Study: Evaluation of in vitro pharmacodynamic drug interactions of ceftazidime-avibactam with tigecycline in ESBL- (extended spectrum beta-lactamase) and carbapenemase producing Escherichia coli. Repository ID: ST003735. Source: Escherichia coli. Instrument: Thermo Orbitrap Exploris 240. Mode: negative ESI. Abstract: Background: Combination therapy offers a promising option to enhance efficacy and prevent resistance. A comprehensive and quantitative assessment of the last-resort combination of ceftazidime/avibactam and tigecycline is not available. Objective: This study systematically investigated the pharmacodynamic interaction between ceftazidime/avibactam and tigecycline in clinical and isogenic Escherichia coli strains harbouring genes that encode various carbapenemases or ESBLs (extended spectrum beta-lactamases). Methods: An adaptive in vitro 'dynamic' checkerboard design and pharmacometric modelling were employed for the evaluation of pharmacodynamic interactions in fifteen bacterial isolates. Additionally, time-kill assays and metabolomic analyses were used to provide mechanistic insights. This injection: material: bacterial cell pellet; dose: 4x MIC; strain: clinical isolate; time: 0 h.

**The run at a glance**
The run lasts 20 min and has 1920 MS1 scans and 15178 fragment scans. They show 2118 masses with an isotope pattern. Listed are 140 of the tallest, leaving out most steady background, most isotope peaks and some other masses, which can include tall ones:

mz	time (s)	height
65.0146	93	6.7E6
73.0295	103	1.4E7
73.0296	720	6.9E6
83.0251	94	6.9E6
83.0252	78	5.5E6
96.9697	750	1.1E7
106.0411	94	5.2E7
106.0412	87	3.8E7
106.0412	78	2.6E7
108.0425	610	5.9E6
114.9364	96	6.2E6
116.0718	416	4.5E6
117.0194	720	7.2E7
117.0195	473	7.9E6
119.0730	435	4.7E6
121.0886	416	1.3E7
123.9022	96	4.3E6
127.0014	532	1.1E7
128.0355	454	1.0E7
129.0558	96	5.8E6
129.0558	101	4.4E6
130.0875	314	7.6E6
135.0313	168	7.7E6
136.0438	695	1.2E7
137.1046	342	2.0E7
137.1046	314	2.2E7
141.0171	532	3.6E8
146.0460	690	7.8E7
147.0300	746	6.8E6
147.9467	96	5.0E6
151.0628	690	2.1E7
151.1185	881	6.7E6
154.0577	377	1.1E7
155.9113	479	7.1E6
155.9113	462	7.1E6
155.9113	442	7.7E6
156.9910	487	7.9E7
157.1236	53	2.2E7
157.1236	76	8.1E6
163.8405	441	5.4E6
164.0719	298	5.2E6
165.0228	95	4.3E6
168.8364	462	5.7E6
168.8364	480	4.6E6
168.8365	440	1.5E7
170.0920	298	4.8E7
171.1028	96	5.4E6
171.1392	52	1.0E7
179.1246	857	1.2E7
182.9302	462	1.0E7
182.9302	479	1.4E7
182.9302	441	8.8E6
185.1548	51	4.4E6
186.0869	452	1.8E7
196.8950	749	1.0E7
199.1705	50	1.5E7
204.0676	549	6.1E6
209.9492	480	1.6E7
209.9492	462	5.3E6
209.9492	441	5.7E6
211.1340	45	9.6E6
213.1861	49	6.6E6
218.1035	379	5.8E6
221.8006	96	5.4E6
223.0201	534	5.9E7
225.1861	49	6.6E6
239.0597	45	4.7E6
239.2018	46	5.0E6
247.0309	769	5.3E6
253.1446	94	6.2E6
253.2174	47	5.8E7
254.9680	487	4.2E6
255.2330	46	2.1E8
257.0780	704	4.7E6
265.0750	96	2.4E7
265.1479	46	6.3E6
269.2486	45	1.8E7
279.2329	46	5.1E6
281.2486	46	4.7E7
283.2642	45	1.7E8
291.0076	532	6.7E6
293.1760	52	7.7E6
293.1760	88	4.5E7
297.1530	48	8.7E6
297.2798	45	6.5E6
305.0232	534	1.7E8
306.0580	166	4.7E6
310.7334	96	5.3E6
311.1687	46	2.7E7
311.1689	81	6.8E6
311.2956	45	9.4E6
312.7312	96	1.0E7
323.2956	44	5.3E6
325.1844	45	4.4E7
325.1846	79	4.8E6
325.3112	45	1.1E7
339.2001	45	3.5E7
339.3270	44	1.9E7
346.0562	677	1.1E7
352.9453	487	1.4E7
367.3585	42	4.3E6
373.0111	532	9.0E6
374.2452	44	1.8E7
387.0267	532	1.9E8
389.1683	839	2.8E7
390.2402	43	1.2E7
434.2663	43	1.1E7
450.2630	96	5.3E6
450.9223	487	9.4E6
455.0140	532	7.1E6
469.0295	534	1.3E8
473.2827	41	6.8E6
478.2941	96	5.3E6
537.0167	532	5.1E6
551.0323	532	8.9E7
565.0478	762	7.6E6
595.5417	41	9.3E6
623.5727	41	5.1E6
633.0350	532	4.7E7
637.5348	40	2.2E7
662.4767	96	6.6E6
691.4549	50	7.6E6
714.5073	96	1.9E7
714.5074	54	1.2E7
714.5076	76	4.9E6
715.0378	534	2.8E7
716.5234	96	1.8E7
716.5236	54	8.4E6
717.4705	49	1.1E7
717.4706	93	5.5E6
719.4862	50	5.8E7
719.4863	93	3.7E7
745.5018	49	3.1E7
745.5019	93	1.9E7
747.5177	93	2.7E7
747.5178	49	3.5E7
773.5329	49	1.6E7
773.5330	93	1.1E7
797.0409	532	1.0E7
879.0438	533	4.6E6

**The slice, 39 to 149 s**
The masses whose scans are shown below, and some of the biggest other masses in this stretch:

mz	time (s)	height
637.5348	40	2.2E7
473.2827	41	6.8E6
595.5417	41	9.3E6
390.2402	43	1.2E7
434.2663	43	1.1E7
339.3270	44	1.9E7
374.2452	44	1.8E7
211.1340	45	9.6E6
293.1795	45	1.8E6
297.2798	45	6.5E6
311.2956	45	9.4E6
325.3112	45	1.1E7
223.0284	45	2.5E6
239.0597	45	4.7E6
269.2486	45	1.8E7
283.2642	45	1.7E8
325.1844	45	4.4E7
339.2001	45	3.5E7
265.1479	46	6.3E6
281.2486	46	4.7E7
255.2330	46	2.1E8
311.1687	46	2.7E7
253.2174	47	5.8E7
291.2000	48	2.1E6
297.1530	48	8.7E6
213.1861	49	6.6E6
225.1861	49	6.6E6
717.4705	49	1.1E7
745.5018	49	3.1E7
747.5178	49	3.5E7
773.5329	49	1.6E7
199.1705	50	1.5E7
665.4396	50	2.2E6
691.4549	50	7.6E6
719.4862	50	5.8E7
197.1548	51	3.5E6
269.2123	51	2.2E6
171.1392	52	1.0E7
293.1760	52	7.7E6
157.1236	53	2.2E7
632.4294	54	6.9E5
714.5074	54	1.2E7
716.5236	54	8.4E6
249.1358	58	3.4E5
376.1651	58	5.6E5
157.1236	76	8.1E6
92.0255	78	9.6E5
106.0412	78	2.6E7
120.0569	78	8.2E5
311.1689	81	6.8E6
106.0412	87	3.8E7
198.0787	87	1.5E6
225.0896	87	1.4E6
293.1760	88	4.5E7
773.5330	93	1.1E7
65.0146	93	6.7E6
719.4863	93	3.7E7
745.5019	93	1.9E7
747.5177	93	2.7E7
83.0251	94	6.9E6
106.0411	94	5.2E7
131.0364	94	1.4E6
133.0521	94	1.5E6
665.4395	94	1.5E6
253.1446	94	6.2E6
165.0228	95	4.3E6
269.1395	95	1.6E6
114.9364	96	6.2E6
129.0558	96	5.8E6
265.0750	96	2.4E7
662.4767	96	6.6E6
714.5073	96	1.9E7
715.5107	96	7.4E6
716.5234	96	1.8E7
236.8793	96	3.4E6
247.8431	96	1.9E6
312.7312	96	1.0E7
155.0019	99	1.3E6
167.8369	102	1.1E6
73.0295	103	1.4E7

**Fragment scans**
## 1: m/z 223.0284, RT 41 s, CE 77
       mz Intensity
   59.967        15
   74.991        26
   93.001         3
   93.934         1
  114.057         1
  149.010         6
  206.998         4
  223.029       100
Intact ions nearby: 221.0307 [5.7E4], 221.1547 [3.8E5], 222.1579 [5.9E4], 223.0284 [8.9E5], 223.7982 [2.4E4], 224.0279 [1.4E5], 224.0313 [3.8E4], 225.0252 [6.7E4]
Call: The ion is best explained as C7H11O6S-.
Peaks:
m/z 223.029 C7H11O6S- precursor
m/z 149.010 C4H5O6- (C3H6S lost)
m/z 93.001 C2H5O2S- (C5H6O4 lost)
m/z 74.991 C2H3OS- (C5H8O5 lost)

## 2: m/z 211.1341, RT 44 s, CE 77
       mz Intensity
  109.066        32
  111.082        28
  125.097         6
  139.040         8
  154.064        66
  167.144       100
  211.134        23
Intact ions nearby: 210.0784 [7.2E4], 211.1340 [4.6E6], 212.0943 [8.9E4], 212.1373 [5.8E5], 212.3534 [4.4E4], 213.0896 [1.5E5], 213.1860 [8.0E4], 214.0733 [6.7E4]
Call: C12H19O3-; most likely C12H20O3 as [M-H]-. No structure assigned. Confidence 0.99.
Candidates for C12H20O3 [M-H]-, with the chance of each:
2-tert-butyl-5,5-dimethyl-4-oxohex-2-enoic acid, CC(C)(C)C(=O)C=C(C(=O)O)C(C)(C)C: 0.06
3,3-bis(2-methylpropyl)oxolane-2,5-dione, CC(C)CC1(CC(C)C)CC(=O)OC1=O: 0.06
3,5-ditert-butyl-5-hydroxyfuran-2-one, CC(C)(C)C1=CC(O)(C(C)(C)C)OC1=O: 0.06
3,4-ditert-butyloxolane-2,5-dione, CC(C)(C)C1C(=O)OC(=O)C1C(C)(C)C: 0.03
something else: 0.79
Peaks:
m/z 211.134 C12H19O3- precursor
m/z 167.144 C11H19O- (CO2 lost)
m/z 154.064 C8H10O3-•
m/z 139.040 C7H7O3- (C5H12 lost)
m/z 125.097 C8H13O- (C4H6O2 lost)
m/z 111.082 C7H11O- (C5H8O2 lost)
m/z 109.066 C7H9O- (C5H10O2 lost)

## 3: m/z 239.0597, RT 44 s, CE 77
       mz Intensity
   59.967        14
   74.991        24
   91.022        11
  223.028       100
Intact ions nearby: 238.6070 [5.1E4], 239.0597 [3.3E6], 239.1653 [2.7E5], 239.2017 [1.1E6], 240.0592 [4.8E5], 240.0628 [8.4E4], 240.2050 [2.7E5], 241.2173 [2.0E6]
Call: Ion C8H15O6S-; neutral C8H16O6S, RDBE 1; structure open.
Peaks:
m/z 223.028 C7H11O6S- (CH4 lost)
m/z 91.022 C3H7OS- (C5H8O5 lost)
m/z 74.991 C2H3OS- (C6H12O5 lost)

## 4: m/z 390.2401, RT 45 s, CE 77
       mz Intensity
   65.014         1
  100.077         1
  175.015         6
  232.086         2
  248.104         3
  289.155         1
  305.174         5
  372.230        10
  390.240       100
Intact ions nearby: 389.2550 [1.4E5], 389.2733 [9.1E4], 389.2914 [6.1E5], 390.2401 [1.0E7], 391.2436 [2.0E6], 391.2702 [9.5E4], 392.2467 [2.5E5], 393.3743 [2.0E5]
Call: C21H32N3O4-; most likely C21H33N3O4 as [M-H]-. No structure assigned. Confidence 0.91.
Candidates for C21H33N3O4 [M-H]-, with the chance of each:
CC(C)(C)C(=O)Nc1cc(NC(=O)C(C)(C)C)c(O)c(NC(=O)C(C)(C)C)c1 (in silico): 0.14
CC(C)(C)NC(=O)c1cc(NC(=O)C(C)(C)C)c(O)c(NC(=O)C(C)(C)C)c1: 0.06
CC(C)(C)NC(=O)c1cc(NC(=O)C(C)(C)C)cc(NC(=O)C(C)(C)C)c1O: 0.03
something else: 0.77
Peaks:
m/z 390.240 C21H32N3O4- precursor
m/z 372.230 C21H30N3O3- (H2O lost)
m/z 305.174 C16H23N3O3-•
m/z 289.155 C16H21N2O3- (C5H11NO lost)
m/z 248.104 C12H14N3O3- (C9H18O lost)
m/z 232.086 C12H12N2O3-•
m/z 100.077 C5H10NO-
m/z 65.014 C3HN2-

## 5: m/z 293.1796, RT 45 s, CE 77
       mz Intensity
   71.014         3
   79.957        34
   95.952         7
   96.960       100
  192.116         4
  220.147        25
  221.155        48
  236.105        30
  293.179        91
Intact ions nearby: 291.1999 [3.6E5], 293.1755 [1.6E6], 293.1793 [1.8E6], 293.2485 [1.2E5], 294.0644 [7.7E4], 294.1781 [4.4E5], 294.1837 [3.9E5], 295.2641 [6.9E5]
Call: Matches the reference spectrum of Myristyl sulfate. Formula C14H30O4S, ion [M-H]-, structure C(CCCCCCCCCCCC)COS(=O)(=O)O. The spectrum does not place double bonds or branches. Compound class: Organic sulfuric acids and derivatives.
Peaks:
m/z 293.179 C14H29O4S- precursor
m/z 221.155 C14H21O2-
m/z 96.960 HO4S- (C14H28 lost)
m/z 71.014 C3H3O2-

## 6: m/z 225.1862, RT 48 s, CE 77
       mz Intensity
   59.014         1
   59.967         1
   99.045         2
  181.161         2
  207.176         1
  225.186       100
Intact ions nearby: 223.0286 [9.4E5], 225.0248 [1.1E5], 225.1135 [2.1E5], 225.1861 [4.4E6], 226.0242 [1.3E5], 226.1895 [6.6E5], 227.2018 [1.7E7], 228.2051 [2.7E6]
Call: The ion is C14H25O2-. May be an in-source fragment. Confidence 1.00.
Peaks:
m/z 225.186 C14H25O2- precursor
m/z 207.176 C14H23O- (H2O lost)
m/z 181.161 C12H21O- (C2H4O lost)
m/z 99.045 C5H7O2- (C9H18 lost)
m/z 59.014 C2H3O2- (C12H22 lost)

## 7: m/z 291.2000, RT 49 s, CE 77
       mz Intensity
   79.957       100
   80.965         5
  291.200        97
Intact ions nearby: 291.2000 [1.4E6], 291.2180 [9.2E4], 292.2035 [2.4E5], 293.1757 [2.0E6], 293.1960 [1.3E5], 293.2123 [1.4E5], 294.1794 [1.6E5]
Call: Ion formula probably C15H31O3S-. Confidence 0.60.
Candidates for C15H32O3S [M-H]-, with the chance of each:
pentadecane-1-sulfonic acid, CCCCCCCCCCCCCCCS(=O)(=O)O: 0.22
2-methyltetradecane-1-sulfonic acid, CCCCCCCCCCCCC(C)CS(=O)(=O)O: 0.03
something else: 0.75
Peaks:
m/z 291.200 C15H31O3S- precursor
m/z 80.965 HO3S-

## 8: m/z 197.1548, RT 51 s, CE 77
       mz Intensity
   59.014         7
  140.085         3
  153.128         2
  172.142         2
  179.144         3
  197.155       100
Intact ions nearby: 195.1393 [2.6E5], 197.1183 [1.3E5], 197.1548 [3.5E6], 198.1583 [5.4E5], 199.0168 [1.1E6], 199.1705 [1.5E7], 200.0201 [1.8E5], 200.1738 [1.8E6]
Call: C12H21O2-; most likely C12H22O2 as [M-H]-. No structure assigned. Confidence 0.99.
Peaks:
m/z 197.155 C12H21O2- precursor
m/z 179.144 C12H19O- (H2O lost)
m/z 153.128 C10H17O- (C2H4O lost)
m/z 59.014 C2H3O2- (C10H18 lost)

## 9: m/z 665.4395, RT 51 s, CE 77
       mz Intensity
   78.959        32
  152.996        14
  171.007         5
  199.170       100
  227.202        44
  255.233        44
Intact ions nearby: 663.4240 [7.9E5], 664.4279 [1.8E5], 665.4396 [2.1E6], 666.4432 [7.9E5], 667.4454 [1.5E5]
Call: [M-H]- of PG 28:0, C34H67O10P (rule-based lipid annotation). Sum composition; the individual chains are not resolved.
Peaks:
m/z 255.233 C16H31O2-
m/z 227.202 C14H27O2-
m/z 199.170 C12H23O2-
m/z 171.007 C3H8O6P-
m/z 152.996 C3H6O5P-
m/z 78.959 O3P-

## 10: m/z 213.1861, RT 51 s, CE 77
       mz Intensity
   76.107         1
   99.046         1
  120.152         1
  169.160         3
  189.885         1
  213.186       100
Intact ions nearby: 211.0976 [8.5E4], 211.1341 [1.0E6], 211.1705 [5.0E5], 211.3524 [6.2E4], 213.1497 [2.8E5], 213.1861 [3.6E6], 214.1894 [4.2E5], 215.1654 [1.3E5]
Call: The ion is C13H25O2-. Confidence 0.98.
Peaks:
m/z 213.186 C13H25O2- precursor
m/z 169.160 C11H21O- (C2H4O lost)
m/z 99.046 C5H7O2- (C8H18 lost)

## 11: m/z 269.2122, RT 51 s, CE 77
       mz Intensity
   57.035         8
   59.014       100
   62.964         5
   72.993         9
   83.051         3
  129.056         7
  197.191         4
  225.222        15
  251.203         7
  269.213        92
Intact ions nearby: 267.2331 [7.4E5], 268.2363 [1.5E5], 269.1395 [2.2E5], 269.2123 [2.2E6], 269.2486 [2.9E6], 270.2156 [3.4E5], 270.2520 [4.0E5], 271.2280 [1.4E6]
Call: The ion is C16H29O3-. May be an in-source fragment. Confidence 0.99.
Peaks:
m/z 269.213 C16H29O3- precursor
m/z 251.203 C16H27O2- (H2O lost)
m/z 225.222 C15H29O- (CO2 lost)
m/z 197.191 C13H25O- (C3H4O2 lost)
m/z 129.056 C6H9O3- (C10H20 lost)
m/z 72.993 C2HO3- (C14H28 lost)
m/z 59.014 C2H3O2-
m/z 57.035 C3H5O-

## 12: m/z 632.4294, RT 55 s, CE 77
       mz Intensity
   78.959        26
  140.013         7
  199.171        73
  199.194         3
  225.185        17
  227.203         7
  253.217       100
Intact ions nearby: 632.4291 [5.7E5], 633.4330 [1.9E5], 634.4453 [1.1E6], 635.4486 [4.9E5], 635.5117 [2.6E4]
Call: [M-H]- of PE 12:0_16:1, C33H64NO8P (rule-based lipid annotation).
Peaks:
m/z 253.217 C16H29O2-
m/z 225.185 C14H25O2-
m/z 199.171 C12H23O2-
m/z 140.013 C2H7NO4P-
m/z 78.959 O3P-

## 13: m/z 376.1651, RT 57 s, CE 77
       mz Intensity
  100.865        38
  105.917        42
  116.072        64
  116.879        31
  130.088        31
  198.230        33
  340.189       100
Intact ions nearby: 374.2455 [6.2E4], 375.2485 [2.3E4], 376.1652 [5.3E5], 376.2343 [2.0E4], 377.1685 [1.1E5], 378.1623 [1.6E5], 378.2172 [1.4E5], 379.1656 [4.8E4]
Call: C16H27ClN3O5-; most likely C16H27N3O5 as [M+Cl]-. No structure assigned. This ion alone may not settle the call. Confidence 0.91.
Peaks:
m/z 340.189 C16H26N3O5- (HCl lost)
m/z 130.088 C6H12NO2-
m/z 116.072 C5H10NO2-

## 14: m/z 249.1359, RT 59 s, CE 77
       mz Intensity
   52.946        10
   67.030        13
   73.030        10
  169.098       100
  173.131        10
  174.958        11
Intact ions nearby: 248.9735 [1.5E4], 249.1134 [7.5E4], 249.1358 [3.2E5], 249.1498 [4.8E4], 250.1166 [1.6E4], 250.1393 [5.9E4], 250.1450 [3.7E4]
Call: C12H17N4O2-; most likely C12H18N4O2 as [M-H]-. No structure assigned. Confidence 0.95. Class: Carboxylic acids and derivatives.
Candidates for C12H18N4O2 [M-H]-, with the chance of each:
Cyclo(histidyl-leucyl), CC(C)CC1NC(=O)C(Cc2cnc[nH]2)NC1=O: 0.13
something else: 0.87
Peaks:
m/z 169.098 C8H13N2O2- (C4H4N2 lost)
m/z 73.030 C3H5O2- (C9H12N4 lost)
m/z 67.030 C3H3N2- (C9H14N2O2 lost)

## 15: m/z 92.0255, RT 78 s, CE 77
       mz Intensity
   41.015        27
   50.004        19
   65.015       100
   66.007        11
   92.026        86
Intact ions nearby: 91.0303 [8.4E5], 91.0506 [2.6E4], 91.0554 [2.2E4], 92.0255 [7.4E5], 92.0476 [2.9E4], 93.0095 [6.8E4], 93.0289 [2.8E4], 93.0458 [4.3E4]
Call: C4H2N3-; most likely C4H3N3 as [M-H]-. No structure assigned. Confidence 0.99.
Peaks:
m/z 92.026 C4H2N3- precursor
m/z 65.015 C3HN2- (HCN lost)
m/z 50.004 C3N- (CH2N2 lost)

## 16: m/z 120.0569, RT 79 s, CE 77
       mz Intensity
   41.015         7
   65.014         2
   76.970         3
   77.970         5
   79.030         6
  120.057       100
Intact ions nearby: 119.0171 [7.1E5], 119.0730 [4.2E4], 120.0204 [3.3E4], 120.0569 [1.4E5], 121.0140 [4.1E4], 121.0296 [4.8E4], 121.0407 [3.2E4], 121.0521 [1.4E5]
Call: C6H6N3-; most likely C6H7N3 as [M-H]-. No structure assigned. Confidence 0.84.
Peaks:
m/z 120.057 C6H6N3- precursor
m/z 79.030 C4H3N2- (C2H3N lost)
m/z 65.014 C3HN2- (C3H5N lost)

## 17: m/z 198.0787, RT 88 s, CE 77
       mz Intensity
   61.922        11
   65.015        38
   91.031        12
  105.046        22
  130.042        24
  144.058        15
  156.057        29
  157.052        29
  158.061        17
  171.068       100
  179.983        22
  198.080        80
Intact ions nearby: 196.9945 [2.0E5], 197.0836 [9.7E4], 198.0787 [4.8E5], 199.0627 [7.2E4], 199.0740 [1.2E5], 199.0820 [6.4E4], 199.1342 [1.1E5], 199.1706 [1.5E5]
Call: The ion is C10H8N5-. Confidence 1.00.
Peaks:
m/z 198.080 C10H8N5- precursor
m/z 171.068 C9H7N4- (HCN lost)
m/z 157.052 C8H5N4- (C2H3N lost)
m/z 156.057 C9H6N3- (CH2N2 lost)
m/z 130.042 C7H4N3- (C3H4N2 lost)
m/z 105.046 C6H5N2- (C4H3N3 lost)
m/z 91.031 C5H3N2- (C5H5N3 lost)
m/z 65.015 C3HN2- (C7H7N3 lost)

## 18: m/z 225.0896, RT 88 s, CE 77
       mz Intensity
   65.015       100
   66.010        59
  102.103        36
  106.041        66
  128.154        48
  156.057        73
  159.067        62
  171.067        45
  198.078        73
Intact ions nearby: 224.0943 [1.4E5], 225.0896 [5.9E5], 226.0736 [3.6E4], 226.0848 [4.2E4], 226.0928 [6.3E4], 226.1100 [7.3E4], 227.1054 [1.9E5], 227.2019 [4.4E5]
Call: C11H9N6-; most likely C11H10N6 as [M-H]-. No structure assigned. Confidence 0.93.
Peaks:
m/z 198.078 C10H8N5- (HCN lost)
m/z 171.067 C9H7N4- (C2H2N2 lost)
m/z 159.067 C8H7N4- (C3H2N2 lost)
m/z 156.057 C9H6N3- (C2H3N3 lost)
m/z 106.041 C5H4N3- (C6H5N3 lost)
m/z 65.015 C3HN2- (C8H8N4 lost)

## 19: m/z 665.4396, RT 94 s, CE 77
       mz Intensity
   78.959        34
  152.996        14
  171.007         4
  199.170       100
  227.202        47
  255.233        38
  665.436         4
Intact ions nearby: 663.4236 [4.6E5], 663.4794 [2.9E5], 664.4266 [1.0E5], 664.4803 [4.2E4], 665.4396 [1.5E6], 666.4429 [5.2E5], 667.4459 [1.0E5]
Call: [M-H]- of PG 28:0, C34H67O10P (rule-based lipid annotation).
Peaks:
m/z 665.436 C34H66O10P- precursor
m/z 255.233 C16H31O2-
m/z 227.202 C14H27O2-
m/z 199.170 C12H23O2-
m/z 171.007 C3H8O6P-
m/z 152.996 C3H6O5P-
m/z 78.959 O3P-

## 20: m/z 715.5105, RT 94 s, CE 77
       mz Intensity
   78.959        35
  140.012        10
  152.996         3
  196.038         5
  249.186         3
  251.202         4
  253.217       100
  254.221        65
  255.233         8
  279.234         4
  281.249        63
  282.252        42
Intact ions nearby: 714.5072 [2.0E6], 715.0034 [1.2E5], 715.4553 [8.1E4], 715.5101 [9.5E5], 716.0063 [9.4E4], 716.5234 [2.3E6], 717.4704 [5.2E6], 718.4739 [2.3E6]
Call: [M-H]- of PE 34:2, C39H74NO8P. The selected precursor is its M+1 isotope peak. Confidence 0.91.

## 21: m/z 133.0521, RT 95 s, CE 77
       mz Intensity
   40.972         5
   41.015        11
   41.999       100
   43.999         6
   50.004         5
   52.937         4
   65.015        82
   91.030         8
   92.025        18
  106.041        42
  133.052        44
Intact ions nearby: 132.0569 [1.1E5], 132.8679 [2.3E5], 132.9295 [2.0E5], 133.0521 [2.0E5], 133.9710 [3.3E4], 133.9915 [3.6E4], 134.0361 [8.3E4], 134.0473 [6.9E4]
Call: The ion is C6H5N4-. Confidence 1.00. The spectrum may be mixed.
Peaks:
m/z 133.052 C6H5N4- precursor
m/z 106.041 C5H4N3- (HCN lost)
m/z 92.025 C4H2N3- (C2H3N lost)
m/z 91.030 C5H3N2- (CH2N2 lost)
m/z 65.015 C3HN2- (C3H4N2 lost)
m/z 50.004 C3N- (C3H5N3 lost)

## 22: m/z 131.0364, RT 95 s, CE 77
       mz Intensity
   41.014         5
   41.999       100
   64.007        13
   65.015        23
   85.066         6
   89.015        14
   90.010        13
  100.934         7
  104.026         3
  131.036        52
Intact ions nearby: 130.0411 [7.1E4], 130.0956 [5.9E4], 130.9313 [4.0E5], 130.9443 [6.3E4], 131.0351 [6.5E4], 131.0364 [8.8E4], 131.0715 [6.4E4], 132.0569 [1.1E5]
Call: Ion formula probably C6H3N4-. The spectrum may be mixed.

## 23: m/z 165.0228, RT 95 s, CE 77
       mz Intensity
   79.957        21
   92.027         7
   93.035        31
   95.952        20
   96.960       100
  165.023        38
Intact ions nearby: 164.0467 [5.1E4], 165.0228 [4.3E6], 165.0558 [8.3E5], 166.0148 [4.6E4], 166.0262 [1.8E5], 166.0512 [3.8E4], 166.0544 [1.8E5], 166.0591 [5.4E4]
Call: C5H9O4S-; most likely C5H10O4S as [M-H]-. No structure assigned. Confidence 1.00. Class: Organic sulfuric acids and derivatives.
Candidates for C5H10O4S [M-H]-, with the chance of each:
[(3-methylbut-2-en-1-yl)oxy]sulfonic acid, CC(C)=CCOS(=O)(=O)O: 0.16
pent-2-enyl hydrogen sulfate, CCC=CCOS(=O)(=O)O (in silico): 0.03
something else: 0.81
Peaks:
m/z 165.023 C5H9O4S- precursor
m/z 96.960 HO4S- (C5H8 lost)

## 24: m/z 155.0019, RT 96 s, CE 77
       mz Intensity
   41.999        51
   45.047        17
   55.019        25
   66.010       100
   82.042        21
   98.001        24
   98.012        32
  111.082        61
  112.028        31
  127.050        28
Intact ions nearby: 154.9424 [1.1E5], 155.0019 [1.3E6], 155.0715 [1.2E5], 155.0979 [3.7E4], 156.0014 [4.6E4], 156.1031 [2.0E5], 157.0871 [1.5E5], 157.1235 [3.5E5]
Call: Ion formula probably C3H7O5S-. A better scan would help confirm this. Some main peaks are unassigned, so the spectrum may be mixed.

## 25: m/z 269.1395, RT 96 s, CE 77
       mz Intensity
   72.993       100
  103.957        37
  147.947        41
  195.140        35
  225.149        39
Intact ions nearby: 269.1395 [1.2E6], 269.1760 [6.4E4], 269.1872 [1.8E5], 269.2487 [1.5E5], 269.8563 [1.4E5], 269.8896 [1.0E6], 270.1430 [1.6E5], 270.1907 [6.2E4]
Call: The ion is C14H21O5-. Confidence 0.98.
Candidates for C14H22O5 [M-H]-, with the chance of each:
CC(C)C1CCC2(C)CC1C2(O)C(=O)C(O)C(=O)O: 0.18
O=C(O)C(O)C(C(=O)O)C1CCCC2CCCCC21: 0.03
something else: 0.79
Peaks:
m/z 225.149 C13H21O3- (CO2 lost)
m/z 195.140 C12H19O2- (C2H2O3 lost)
m/z 72.993 C2HO3- (C12H20O2 lost)

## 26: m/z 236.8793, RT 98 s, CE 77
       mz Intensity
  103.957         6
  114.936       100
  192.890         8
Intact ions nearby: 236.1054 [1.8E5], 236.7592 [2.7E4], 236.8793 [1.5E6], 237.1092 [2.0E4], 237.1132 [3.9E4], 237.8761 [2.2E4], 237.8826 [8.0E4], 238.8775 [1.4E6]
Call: Likely inorganic or metal-containing ion. Confidence 0.80.

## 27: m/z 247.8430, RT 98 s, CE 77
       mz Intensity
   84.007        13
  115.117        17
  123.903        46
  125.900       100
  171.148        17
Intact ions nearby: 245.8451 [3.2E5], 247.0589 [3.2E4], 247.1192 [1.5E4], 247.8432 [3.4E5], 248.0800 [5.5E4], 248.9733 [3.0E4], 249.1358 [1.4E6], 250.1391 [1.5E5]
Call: Likely inorganic or metal-containing ion. A better scan would help confirm this. Confidence 0.78.

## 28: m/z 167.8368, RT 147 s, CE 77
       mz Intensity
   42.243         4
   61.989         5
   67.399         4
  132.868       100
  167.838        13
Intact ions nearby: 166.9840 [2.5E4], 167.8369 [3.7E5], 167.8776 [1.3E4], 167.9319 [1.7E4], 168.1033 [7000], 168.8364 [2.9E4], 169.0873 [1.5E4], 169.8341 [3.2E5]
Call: Likely inorganic or metal-containing ion. A better scan would help confirm this. Confidence 0.78.

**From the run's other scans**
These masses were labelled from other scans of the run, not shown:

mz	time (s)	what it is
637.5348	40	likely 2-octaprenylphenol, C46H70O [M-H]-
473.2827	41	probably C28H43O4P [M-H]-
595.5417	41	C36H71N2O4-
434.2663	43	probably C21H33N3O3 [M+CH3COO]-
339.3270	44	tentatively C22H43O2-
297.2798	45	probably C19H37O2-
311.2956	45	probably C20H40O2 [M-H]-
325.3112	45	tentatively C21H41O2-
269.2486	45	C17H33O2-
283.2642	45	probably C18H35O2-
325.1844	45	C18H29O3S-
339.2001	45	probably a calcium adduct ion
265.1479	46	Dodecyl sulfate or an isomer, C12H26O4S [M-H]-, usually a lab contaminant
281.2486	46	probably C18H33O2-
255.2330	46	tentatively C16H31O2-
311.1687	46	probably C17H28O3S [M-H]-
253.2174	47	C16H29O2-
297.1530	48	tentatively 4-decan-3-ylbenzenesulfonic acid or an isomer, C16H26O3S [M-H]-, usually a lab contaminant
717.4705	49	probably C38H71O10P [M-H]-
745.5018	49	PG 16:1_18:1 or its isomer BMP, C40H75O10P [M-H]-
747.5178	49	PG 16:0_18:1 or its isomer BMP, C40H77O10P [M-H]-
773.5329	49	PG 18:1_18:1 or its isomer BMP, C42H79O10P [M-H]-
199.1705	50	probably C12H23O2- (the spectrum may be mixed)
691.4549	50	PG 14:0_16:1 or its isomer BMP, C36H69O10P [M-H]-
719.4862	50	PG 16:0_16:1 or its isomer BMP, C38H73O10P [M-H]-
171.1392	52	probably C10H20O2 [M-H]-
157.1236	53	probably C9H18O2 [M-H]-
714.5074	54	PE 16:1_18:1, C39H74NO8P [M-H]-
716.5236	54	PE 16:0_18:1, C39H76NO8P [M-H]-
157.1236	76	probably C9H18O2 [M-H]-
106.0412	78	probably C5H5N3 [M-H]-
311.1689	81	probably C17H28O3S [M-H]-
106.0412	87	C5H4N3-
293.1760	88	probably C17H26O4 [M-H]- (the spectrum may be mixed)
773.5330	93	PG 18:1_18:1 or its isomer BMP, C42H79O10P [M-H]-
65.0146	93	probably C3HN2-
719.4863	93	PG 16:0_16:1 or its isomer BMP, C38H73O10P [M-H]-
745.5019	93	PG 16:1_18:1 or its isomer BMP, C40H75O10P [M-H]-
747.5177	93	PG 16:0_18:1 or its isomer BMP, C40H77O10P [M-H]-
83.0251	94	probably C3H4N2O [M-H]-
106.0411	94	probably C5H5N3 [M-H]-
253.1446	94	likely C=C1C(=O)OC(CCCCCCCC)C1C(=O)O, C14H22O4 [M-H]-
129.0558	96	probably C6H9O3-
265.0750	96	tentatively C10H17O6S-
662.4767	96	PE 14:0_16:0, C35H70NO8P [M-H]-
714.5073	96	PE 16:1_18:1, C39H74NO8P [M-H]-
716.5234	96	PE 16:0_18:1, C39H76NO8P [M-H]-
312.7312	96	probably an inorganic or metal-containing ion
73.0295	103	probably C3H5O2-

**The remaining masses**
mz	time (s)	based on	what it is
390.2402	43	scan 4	probably C21H33N3O4 [M-H]-
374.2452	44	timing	probably [M-H]- of the molecule that gives 434.2663 (C21H33N3O3)
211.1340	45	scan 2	probably C12H20O3 [M-H]-
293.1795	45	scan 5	putatively Myristyl sulfate or an isomer, C14H30O4S [M-H]-, usually a lab contaminant
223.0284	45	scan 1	C7H11O6S-
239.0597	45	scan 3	C8H15O6S-
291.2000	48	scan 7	tentatively C15H31O3S-
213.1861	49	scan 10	C13H25O2-
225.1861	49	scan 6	C14H25O2-
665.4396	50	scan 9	PG 28:0 or its isomer BMP, C34H67O10P [M-H]-
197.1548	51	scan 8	probably C12H22O2 [M-H]-
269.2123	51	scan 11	C16H29O3-
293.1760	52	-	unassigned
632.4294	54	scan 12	PE 12:0_16:1, C33H64NO8P [M-H]-
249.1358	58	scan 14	probably C12H18N4O2 [M-H]-
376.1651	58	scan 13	probably C16H27N3O5 [M+Cl]-
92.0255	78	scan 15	probably C4H3N3 [M-H]-
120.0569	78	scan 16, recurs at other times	probably C6H7N3 [M-H]- (perhaps background, or a peak's tail)
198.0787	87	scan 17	C10H8N5-
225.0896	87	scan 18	probably C11H10N6 [M-H]-
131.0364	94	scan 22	tentatively C6H3N4- (the spectrum may be mixed)
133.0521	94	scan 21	C6H5N4- (the spectrum may be mixed)
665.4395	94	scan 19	PG 28:0 or its isomer BMP, C34H67O10P [M-H]-
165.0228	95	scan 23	probably C5H10O4S [M-H]-
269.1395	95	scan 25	C14H21O5-
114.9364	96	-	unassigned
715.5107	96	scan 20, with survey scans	probably an isotope peak of 714.5073
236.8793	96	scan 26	probably an inorganic or metal-containing ion
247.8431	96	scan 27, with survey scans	probably an isotope peak of 245.8451
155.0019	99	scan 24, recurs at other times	tentatively C3H7O5S- (the spectrum may be mixed) (perhaps background, or a peak's tail)
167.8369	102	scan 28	probably an inorganic or metal-containing ion

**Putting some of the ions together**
- At 43 s, 2 masses probably come from one molecule, C21H33N3O3: 434.2663 [M+CH3COO]- and 374.2452 [M-H]-.